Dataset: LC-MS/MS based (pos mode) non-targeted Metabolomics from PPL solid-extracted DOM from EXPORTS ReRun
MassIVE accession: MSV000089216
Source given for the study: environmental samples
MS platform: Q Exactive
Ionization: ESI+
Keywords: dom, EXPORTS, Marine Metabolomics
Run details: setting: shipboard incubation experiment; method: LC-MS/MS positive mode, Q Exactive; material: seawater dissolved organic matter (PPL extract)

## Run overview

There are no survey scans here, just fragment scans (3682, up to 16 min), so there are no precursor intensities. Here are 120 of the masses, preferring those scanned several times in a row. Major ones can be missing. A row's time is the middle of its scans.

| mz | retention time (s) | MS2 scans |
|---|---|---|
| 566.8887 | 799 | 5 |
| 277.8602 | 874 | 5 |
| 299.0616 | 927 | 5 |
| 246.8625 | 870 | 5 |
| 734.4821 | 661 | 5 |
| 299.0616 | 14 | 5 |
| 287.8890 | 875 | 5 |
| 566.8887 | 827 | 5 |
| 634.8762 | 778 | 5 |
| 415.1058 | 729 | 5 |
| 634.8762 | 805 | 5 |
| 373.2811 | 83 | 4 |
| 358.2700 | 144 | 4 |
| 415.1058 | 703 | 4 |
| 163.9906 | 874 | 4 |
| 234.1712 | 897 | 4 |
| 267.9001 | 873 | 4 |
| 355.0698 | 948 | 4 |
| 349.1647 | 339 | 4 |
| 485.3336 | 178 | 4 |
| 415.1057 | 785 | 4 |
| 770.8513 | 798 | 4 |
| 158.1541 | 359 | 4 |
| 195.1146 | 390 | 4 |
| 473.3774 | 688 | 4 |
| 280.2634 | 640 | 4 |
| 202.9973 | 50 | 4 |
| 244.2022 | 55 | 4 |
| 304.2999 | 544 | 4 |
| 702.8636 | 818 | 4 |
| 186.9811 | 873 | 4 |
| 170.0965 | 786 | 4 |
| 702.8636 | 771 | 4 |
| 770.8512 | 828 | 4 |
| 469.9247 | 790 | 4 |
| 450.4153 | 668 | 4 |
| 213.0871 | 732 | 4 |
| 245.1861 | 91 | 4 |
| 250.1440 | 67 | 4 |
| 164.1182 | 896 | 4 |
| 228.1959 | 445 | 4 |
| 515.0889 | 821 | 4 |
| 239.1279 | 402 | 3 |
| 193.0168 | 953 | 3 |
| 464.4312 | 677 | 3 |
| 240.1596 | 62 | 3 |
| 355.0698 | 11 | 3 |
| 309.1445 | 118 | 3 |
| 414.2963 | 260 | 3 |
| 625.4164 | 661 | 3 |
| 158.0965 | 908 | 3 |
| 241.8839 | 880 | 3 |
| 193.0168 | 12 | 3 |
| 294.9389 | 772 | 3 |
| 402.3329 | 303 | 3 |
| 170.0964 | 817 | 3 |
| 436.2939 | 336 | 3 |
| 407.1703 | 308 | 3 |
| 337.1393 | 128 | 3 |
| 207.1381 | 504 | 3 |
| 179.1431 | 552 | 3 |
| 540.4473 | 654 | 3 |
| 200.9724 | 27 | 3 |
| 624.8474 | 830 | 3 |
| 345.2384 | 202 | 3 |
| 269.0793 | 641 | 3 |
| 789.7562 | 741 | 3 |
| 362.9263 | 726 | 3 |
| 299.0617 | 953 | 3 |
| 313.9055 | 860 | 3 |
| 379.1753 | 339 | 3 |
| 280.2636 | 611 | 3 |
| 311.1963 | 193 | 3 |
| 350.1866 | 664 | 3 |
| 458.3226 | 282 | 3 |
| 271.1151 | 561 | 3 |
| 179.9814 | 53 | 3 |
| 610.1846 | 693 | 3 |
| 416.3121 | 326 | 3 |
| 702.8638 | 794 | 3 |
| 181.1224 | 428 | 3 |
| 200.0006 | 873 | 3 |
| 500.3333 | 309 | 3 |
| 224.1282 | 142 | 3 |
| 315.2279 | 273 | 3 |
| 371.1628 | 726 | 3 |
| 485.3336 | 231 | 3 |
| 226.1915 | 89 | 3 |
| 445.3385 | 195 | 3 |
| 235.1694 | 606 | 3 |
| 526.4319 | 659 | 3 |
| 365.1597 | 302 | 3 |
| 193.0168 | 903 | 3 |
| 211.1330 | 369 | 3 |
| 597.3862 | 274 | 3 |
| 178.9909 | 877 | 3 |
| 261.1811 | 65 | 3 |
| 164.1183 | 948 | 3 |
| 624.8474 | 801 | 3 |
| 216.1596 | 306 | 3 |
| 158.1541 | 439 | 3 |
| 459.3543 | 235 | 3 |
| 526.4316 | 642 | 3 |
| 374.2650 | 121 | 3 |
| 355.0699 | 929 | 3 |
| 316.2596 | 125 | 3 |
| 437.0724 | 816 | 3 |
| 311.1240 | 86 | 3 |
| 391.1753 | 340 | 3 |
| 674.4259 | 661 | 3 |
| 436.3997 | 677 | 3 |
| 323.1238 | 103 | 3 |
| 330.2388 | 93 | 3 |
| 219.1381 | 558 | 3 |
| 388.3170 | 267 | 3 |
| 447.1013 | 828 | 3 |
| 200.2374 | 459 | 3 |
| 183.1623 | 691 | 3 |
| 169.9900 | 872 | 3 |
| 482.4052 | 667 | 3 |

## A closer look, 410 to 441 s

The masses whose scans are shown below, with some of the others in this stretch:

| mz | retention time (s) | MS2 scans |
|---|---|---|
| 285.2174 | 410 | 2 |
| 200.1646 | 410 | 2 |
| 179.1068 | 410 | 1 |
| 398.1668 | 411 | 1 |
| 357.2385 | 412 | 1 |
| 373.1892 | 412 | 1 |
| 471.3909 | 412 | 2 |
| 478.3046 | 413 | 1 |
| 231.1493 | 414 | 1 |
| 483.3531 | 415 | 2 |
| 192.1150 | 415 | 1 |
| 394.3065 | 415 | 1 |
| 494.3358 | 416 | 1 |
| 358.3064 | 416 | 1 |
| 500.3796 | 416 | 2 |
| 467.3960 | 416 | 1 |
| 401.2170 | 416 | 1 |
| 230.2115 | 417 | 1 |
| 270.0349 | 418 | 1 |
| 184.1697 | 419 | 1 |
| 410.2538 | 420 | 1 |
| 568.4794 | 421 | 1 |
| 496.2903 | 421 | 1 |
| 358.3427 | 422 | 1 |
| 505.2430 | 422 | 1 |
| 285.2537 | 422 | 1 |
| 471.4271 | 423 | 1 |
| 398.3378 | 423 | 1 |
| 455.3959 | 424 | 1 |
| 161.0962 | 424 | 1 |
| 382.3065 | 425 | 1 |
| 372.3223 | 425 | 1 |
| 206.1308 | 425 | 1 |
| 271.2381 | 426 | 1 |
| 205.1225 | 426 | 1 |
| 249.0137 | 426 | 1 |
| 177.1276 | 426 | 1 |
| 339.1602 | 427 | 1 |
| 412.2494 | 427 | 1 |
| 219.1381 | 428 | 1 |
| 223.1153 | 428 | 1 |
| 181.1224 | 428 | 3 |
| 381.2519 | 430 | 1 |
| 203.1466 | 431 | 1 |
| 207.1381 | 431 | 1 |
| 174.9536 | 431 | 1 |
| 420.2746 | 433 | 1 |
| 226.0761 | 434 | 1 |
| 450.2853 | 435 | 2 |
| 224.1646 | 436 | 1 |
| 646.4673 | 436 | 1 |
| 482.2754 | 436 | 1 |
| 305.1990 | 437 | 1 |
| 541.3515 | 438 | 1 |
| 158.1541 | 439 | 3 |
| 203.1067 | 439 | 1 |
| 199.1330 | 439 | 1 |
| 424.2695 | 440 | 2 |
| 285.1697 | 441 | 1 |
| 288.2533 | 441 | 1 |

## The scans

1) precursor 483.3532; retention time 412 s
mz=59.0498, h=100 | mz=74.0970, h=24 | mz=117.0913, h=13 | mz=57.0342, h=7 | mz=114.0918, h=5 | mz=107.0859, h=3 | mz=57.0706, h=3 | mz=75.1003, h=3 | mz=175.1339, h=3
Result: Likely PPG (8), CC(O)COC(C)COC(C)COC(C)COC(C)COC(C)COC(C)COC(C)CO or a close isomer (C24H50O9, [M+H]+). (p = 0.78). Likely class: Organooxygen compounds.
Possible structures for C24H50O9 [M+H]+ (probability): PPG (8), CC(O)COC(C)COC(C)COC(C)COC(C)COC(C)COC(C)COC(C)CO, p=0.43; CC(O)COC(C)COC(C)COC(C)COCC(C)OCC(C)OCC(C)OCC(C)O, p=0.06; something else, p=0.51

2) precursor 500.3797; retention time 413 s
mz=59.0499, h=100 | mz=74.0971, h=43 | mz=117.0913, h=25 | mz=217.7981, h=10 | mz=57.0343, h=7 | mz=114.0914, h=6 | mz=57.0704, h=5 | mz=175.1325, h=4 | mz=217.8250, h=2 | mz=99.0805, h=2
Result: Appears at about the same time as scan 1, and the two masses fit one molecule, C24H50O9, as [M+H]+ there and [M+NH4]+ here. So this ion is probably C24H54NO9+.

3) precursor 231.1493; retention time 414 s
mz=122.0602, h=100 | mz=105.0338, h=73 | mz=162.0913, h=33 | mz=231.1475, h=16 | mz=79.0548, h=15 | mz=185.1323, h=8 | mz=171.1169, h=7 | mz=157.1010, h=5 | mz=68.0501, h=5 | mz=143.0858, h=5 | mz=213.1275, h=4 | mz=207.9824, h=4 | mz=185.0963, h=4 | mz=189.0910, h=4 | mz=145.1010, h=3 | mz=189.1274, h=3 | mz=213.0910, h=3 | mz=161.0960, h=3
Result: Peaks explained: 122.0602 C7H8NO+, 105.0338 C7H5O+. Ion C14H19N2O+, likely [M+H]+ of C14H18N2O; structure open. (p = 0.96) Likely class: Benzene and substituted derivatives.

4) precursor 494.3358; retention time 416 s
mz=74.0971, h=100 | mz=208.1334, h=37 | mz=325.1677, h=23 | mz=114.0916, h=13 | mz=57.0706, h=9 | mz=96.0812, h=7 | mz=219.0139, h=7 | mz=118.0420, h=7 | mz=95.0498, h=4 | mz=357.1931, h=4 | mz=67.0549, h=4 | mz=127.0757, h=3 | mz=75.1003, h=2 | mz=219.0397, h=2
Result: Fragments with one fitting formula: 114.0916 C6H12NO+, 96.0812 C6H10N+, 74.0971 C4H12N+. No formula scored well. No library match.

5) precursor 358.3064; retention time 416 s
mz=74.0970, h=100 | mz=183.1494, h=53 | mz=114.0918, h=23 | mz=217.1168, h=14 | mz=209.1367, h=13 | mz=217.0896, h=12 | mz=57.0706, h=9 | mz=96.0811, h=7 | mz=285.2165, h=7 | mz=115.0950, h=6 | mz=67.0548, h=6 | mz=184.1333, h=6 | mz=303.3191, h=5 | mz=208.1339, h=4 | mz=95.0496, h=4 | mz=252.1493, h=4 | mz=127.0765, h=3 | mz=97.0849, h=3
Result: Fragments with one fitting formula: 114.0918 C6H12NO+, 96.0811 C6H10N+, 74.0970 C4H12N+, 67.0548 C5H7+. Candidate ion formulas, none certain: C19H40N3O3+, score 0.43. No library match.

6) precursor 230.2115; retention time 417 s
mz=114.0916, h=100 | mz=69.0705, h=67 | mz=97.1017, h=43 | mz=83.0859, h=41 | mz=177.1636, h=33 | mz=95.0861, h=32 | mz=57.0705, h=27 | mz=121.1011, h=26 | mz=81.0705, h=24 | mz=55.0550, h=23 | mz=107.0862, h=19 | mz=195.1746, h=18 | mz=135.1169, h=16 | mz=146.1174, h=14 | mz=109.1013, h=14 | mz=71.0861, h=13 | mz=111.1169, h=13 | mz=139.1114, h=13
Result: Fragment formulas: 97.1017 C7H13+, 83.0859 C6H11+, 69.0705 C5H9+. The ion is C13H28NO2+. (p = 1.00)

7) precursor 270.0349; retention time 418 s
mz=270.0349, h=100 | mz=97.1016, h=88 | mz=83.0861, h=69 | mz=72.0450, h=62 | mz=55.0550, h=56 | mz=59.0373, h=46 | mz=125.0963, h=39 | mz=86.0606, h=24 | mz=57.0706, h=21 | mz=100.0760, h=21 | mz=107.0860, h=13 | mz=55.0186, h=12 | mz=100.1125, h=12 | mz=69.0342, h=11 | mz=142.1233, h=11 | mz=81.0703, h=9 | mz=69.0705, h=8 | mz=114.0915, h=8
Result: Formula only (level 4): C12H12ClNO2S, [M+H]+.

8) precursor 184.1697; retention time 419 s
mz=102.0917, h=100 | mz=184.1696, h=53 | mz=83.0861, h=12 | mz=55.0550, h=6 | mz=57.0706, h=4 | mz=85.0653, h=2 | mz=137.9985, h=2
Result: Ion C11H22NO+, likely [M+H]+ of C11H21NO; structure open. (p = 0.97).
Possible structures for C11H21NO [M+H]+ (probability): N-cyclohexylpentanamide, CCCCC(=O)NC1CCCCC1, p=0.05; N-cyclohexyl-2-methylbutanamide, CCC(C)C(=O)NC1CCCCC1, p=0.04; N-cyclohexyl-3-methylbutanamide, CC(C)CC(=O)NC1CCCCC1, p=0.03; something else, p=0.88

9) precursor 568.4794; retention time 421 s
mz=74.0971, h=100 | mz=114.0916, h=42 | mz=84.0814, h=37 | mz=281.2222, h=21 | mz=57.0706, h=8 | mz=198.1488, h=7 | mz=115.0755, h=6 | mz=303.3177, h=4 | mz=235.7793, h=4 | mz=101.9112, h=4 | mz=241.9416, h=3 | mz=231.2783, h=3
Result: Fragments with one fitting formula: 115.0755 C6H11O2+, 114.0916 C6H12NO+, 84.0814 C5H10N+, 74.0971 C4H12N+. Commonly read as 84.0814 (lysine or pipecolate immonium), though other structures fit. No formula scored well. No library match.

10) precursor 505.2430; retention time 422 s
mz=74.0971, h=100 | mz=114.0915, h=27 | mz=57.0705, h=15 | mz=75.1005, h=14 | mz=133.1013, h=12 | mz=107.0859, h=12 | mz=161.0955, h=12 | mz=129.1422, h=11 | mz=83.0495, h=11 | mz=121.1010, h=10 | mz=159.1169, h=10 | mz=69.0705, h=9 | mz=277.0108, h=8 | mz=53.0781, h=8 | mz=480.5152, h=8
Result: Fragments with one fitting formula: 133.1013 C10H13+, 114.0915 C6H12NO+, 107.0859 C8H11+, 74.0971 C4H12N+, 57.0705 C4H9+. No formula scored well. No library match.

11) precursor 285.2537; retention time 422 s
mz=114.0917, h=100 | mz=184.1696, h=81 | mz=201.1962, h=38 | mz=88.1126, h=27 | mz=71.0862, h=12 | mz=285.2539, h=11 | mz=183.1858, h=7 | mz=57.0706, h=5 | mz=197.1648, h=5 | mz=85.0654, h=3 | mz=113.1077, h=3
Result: The ion is C16H33N2O2+. (p = 1.00) Likely class: Fatty Acyls.

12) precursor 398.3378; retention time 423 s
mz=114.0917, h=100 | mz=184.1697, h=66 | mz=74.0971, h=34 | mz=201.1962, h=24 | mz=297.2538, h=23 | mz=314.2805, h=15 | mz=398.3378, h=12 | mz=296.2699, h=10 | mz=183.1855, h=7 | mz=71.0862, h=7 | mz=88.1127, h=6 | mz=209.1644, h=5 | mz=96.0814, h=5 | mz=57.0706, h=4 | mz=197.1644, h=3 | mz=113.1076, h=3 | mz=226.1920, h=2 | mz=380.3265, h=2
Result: The ion is C22H44N3O3+. (p = 0.99) Likely class: Fatty Acyls.

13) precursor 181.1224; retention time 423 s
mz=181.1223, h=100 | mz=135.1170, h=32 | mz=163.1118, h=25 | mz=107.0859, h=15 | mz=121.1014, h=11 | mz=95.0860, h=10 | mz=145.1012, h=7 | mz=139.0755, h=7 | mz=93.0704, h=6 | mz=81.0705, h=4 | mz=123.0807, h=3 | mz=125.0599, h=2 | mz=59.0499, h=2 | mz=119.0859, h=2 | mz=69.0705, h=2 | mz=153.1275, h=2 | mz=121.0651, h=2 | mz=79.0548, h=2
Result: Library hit: Dihydroactinidiolide; C11H16O2; [M+H]+; CC1(C)CCCC2(C)OC(=O)C=C12. (Organoheterocyclic compounds / Benzofurans)

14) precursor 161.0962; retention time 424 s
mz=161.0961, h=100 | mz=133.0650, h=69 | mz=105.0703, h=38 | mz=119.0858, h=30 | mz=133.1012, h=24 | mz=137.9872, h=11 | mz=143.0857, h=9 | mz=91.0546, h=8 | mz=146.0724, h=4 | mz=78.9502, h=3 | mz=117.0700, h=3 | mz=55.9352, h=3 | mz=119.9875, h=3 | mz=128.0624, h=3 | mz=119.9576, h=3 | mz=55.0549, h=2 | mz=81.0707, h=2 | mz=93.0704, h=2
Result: The ion is C11H13O+. (p = 1.00)

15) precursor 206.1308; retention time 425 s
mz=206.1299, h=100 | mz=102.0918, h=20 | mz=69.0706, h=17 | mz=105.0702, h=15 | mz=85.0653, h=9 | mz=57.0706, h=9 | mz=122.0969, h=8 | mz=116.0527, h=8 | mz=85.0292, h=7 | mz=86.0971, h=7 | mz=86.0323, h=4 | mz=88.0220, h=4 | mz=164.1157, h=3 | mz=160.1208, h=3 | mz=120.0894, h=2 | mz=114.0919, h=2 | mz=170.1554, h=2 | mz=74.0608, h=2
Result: Mass differences fit HCl to 170.1554. Fragments with one fitting formula: 122.0969 C8H12N+, 105.0702 C8H9+, 102.0918 C5H12NO+, 85.0653 C5H9O+, 69.0706 C5H9+. No formula scored well. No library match.

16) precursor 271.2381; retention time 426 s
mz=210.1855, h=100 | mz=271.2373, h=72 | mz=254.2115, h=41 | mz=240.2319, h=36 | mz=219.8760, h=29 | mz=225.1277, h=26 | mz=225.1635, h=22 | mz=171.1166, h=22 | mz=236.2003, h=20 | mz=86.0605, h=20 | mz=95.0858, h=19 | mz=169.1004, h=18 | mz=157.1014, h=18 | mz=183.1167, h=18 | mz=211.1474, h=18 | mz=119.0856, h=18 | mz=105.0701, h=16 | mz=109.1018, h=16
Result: Mass differences fit NH3 to 254.2115. Tentative composition C15H31N2O2+. Another ion of the same compound would help confirm this. (p = 0.77)

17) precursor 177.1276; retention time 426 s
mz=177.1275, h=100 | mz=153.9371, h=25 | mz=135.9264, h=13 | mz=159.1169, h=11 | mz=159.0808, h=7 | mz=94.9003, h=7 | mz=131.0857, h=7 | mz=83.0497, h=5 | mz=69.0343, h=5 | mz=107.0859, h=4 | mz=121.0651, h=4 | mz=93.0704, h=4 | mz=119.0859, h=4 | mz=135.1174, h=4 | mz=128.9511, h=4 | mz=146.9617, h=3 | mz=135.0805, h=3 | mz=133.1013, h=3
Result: Mass differences fit H2O to 159.1169, C2H2O to 135.1174, C2H6O to 131.0857, C4H8 to 121.0651. Ion C12H17O+, likely [M+H]+ of C12H16O; structure open.

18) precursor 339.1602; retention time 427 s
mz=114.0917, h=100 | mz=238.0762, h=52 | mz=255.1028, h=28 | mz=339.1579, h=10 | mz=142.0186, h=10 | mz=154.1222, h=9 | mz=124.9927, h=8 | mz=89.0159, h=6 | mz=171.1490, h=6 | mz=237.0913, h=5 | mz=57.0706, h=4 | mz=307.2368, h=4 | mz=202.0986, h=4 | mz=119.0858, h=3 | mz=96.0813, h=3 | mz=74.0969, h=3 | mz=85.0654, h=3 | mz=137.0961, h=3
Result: Fragments with one fitting formula: 114.0917 C6H12NO+. No formula scored well. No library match.

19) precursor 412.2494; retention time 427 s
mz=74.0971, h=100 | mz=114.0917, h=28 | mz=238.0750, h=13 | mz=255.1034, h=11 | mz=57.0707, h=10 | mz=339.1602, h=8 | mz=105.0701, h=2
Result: Fragments with one fitting formula: 114.0917 C6H12NO+, 74.0971 C4H12N+. Candidate ion formulas, none certain: C25H34NO4+, score 0.17. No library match.

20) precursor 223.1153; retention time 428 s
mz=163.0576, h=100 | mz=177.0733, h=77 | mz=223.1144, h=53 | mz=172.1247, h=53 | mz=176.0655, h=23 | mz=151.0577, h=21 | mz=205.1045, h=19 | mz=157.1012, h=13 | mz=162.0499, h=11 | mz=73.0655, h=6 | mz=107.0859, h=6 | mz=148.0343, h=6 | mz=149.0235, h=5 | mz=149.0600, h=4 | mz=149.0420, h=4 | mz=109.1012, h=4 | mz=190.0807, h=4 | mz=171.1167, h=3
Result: Ion C13H19OS+, likely [M+H]+ of C13H18OS; structure open. (p = 0.91) Likely class: Thiophenols.

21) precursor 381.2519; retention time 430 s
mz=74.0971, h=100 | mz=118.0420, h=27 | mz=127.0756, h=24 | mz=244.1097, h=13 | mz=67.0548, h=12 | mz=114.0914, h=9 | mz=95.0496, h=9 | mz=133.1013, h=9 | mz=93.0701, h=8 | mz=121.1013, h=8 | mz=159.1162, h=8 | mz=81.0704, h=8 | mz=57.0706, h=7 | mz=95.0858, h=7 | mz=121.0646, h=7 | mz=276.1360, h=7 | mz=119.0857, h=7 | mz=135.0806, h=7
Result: Fragments with one fitting formula: 127.0756 C7H11O2+, 114.0914 C6H12NO+, 95.0496 C6H7O+, 74.0971 C4H12N+, 67.0548 C5H7+. No formula scored well. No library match.

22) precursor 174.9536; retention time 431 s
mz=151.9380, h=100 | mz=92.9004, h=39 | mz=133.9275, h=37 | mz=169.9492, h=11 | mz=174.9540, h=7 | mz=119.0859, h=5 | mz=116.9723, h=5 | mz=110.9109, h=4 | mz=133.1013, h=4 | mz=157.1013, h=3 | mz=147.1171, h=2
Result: Likely inorganic or metal-containing ion. (p = 0.80)

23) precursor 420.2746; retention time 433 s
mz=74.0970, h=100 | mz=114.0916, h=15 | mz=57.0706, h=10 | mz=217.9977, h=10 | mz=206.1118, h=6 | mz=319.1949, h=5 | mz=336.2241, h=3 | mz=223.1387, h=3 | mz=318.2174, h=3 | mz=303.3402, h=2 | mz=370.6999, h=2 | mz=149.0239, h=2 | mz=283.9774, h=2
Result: Tentative composition C24H38NO5+. Another ion of the same compound would help confirm this. (p = 0.53)

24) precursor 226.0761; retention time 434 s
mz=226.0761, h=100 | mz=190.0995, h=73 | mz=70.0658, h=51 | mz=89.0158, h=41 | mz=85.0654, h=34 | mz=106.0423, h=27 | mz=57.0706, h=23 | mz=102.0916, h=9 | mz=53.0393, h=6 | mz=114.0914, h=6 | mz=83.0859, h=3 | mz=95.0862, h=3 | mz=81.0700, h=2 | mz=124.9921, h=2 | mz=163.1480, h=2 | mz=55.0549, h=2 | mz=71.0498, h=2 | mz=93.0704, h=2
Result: Mass differences fit HCl to 190.0995. Fragments with one fitting formula: 114.0914 C6H12NO+, 102.0916 C5H12NO+, 85.0654 C5H9O+, 70.0658 C4H8N+. Commonly read as 70.0658 (proline immonium), though other structures fit. No formula scored well. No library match.

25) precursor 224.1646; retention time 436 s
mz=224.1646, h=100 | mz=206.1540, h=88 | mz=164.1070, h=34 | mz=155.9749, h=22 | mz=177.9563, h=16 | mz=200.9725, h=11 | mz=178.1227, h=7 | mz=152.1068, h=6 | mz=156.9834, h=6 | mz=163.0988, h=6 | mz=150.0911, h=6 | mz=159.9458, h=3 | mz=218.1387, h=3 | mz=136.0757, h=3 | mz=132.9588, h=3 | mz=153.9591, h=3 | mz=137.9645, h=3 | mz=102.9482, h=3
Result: Mass differences fit H2O to 206.1540. Assigned product ions: 206.1540 C13H20NO+, 178.1227 C11H16NO+, 164.1070 C10H14NO+, 152.1068 C9H14NO+. Ion C13H22NO2+, likely [M+H]+ of C13H21NO2; structure open. (p = 0.84)

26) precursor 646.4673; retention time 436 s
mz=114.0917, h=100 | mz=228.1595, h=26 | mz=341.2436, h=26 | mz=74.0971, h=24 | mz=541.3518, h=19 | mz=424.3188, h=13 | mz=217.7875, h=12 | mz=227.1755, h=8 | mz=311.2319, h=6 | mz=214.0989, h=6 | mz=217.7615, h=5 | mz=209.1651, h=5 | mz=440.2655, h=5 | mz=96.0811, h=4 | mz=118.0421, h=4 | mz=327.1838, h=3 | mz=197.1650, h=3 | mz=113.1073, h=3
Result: Fragments with one fitting formula: 114.0917 C6H12NO+, 74.0971 C4H12N+. No formula scored well. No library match.

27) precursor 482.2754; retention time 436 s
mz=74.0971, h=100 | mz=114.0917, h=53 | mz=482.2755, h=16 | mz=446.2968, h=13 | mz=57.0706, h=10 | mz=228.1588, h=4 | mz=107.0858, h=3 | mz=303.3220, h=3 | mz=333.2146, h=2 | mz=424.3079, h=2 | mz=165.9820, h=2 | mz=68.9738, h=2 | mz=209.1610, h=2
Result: Fragments with one fitting formula: 114.0917 C6H12NO+, 74.0971 C4H12N+. No formula scored well. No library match.

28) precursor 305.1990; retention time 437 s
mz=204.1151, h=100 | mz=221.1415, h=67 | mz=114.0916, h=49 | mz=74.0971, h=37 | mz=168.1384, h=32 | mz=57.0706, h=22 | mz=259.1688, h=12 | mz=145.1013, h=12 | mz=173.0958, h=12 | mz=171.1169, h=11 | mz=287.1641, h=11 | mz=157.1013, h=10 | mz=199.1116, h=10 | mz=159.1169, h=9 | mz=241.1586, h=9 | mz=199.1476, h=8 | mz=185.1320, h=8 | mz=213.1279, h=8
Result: Fragments with one fitting formula: 171.1169 C13H15+, 168.1384 C10H18NO+, 145.1013 C11H13+, 114.0916 C6H12NO+, 74.0971 C4H12N+. No formula scored well. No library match.

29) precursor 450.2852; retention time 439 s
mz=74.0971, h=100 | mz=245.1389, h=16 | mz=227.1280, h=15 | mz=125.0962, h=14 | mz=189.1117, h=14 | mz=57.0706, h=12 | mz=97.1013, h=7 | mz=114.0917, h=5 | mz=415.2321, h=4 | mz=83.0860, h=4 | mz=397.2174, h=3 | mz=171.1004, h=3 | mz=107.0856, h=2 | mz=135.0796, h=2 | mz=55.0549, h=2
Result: Fragments with one fitting formula: 125.0962 C8H13O+, 97.1013 C7H13+, 74.0971 C4H12N+. No formula scored well. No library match.

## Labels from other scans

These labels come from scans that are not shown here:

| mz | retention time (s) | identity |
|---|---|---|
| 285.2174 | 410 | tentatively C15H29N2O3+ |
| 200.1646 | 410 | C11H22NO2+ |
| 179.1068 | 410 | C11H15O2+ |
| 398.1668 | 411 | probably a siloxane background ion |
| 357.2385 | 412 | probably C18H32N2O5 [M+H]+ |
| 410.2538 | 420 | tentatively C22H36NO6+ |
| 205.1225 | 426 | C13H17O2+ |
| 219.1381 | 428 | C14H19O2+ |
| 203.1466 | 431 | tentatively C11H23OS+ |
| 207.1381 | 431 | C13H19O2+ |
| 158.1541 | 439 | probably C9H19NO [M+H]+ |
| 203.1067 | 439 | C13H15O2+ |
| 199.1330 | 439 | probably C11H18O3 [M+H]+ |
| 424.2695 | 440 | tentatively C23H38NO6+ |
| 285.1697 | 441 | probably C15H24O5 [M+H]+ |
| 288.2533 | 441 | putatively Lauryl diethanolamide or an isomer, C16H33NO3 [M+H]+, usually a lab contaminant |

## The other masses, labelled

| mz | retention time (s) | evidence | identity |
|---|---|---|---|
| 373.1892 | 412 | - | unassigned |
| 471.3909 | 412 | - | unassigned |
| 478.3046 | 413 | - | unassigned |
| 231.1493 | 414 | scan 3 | probably C14H18N2O [M+H]+ |
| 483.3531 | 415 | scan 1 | likely PPG (8) or an isomer, C24H50O9 [M+H]+, usually a lab contaminant |
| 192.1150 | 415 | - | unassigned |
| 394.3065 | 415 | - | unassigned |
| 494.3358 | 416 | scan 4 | unassigned |
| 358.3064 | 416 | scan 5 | unassigned |
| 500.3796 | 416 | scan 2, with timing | probably [M+NH4]+ of the molecule that gives 483.3531 (likely PPG (8) or an isomer), usually a lab contaminant |
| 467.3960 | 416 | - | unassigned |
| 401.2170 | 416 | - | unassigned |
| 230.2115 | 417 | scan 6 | C13H28NO2+ |
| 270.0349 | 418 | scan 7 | probably C12H12ClNO2S [M+H]+ |
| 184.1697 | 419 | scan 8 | probably C11H21NO [M+H]+ |
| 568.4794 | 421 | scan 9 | unassigned |
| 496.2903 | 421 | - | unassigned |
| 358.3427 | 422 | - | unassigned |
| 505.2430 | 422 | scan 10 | unassigned |
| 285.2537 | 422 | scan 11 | C16H33N2O2+ |
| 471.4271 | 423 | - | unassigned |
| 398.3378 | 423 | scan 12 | C22H44N3O3+ |
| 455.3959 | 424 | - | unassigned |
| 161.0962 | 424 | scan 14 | C11H13O+ |
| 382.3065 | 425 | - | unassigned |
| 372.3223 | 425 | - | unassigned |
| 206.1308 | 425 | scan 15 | unassigned |
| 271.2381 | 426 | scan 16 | tentatively C15H31N2O2+ |
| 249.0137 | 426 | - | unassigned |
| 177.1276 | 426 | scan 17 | probably C12H16O [M+H]+ |
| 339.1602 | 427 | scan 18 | unassigned |
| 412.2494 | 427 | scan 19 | unassigned |
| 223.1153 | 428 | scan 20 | probably C13H18OS [M+H]+ |
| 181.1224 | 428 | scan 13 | putatively Dihydroactinidiolide, C11H16O2 [M+H]+ |
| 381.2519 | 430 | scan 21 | unassigned |
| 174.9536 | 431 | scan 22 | probably an inorganic or metal-containing ion |
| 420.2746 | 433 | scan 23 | tentatively C24H38NO5+ |
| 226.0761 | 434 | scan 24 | unassigned |
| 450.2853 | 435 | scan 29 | unassigned |
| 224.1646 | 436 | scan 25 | probably C13H21NO2 [M+H]+ |
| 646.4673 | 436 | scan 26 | unassigned |
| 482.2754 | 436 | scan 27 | unassigned |
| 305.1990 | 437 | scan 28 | unassigned |
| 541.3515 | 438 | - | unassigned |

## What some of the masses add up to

- At 415 s, 2 masses probably come from one molecule, likely PPG (8) or an isomer (C24H50O9), usually a lab contaminant: 483.3531 [M+H]+ and 500.3796 [M+NH4]+.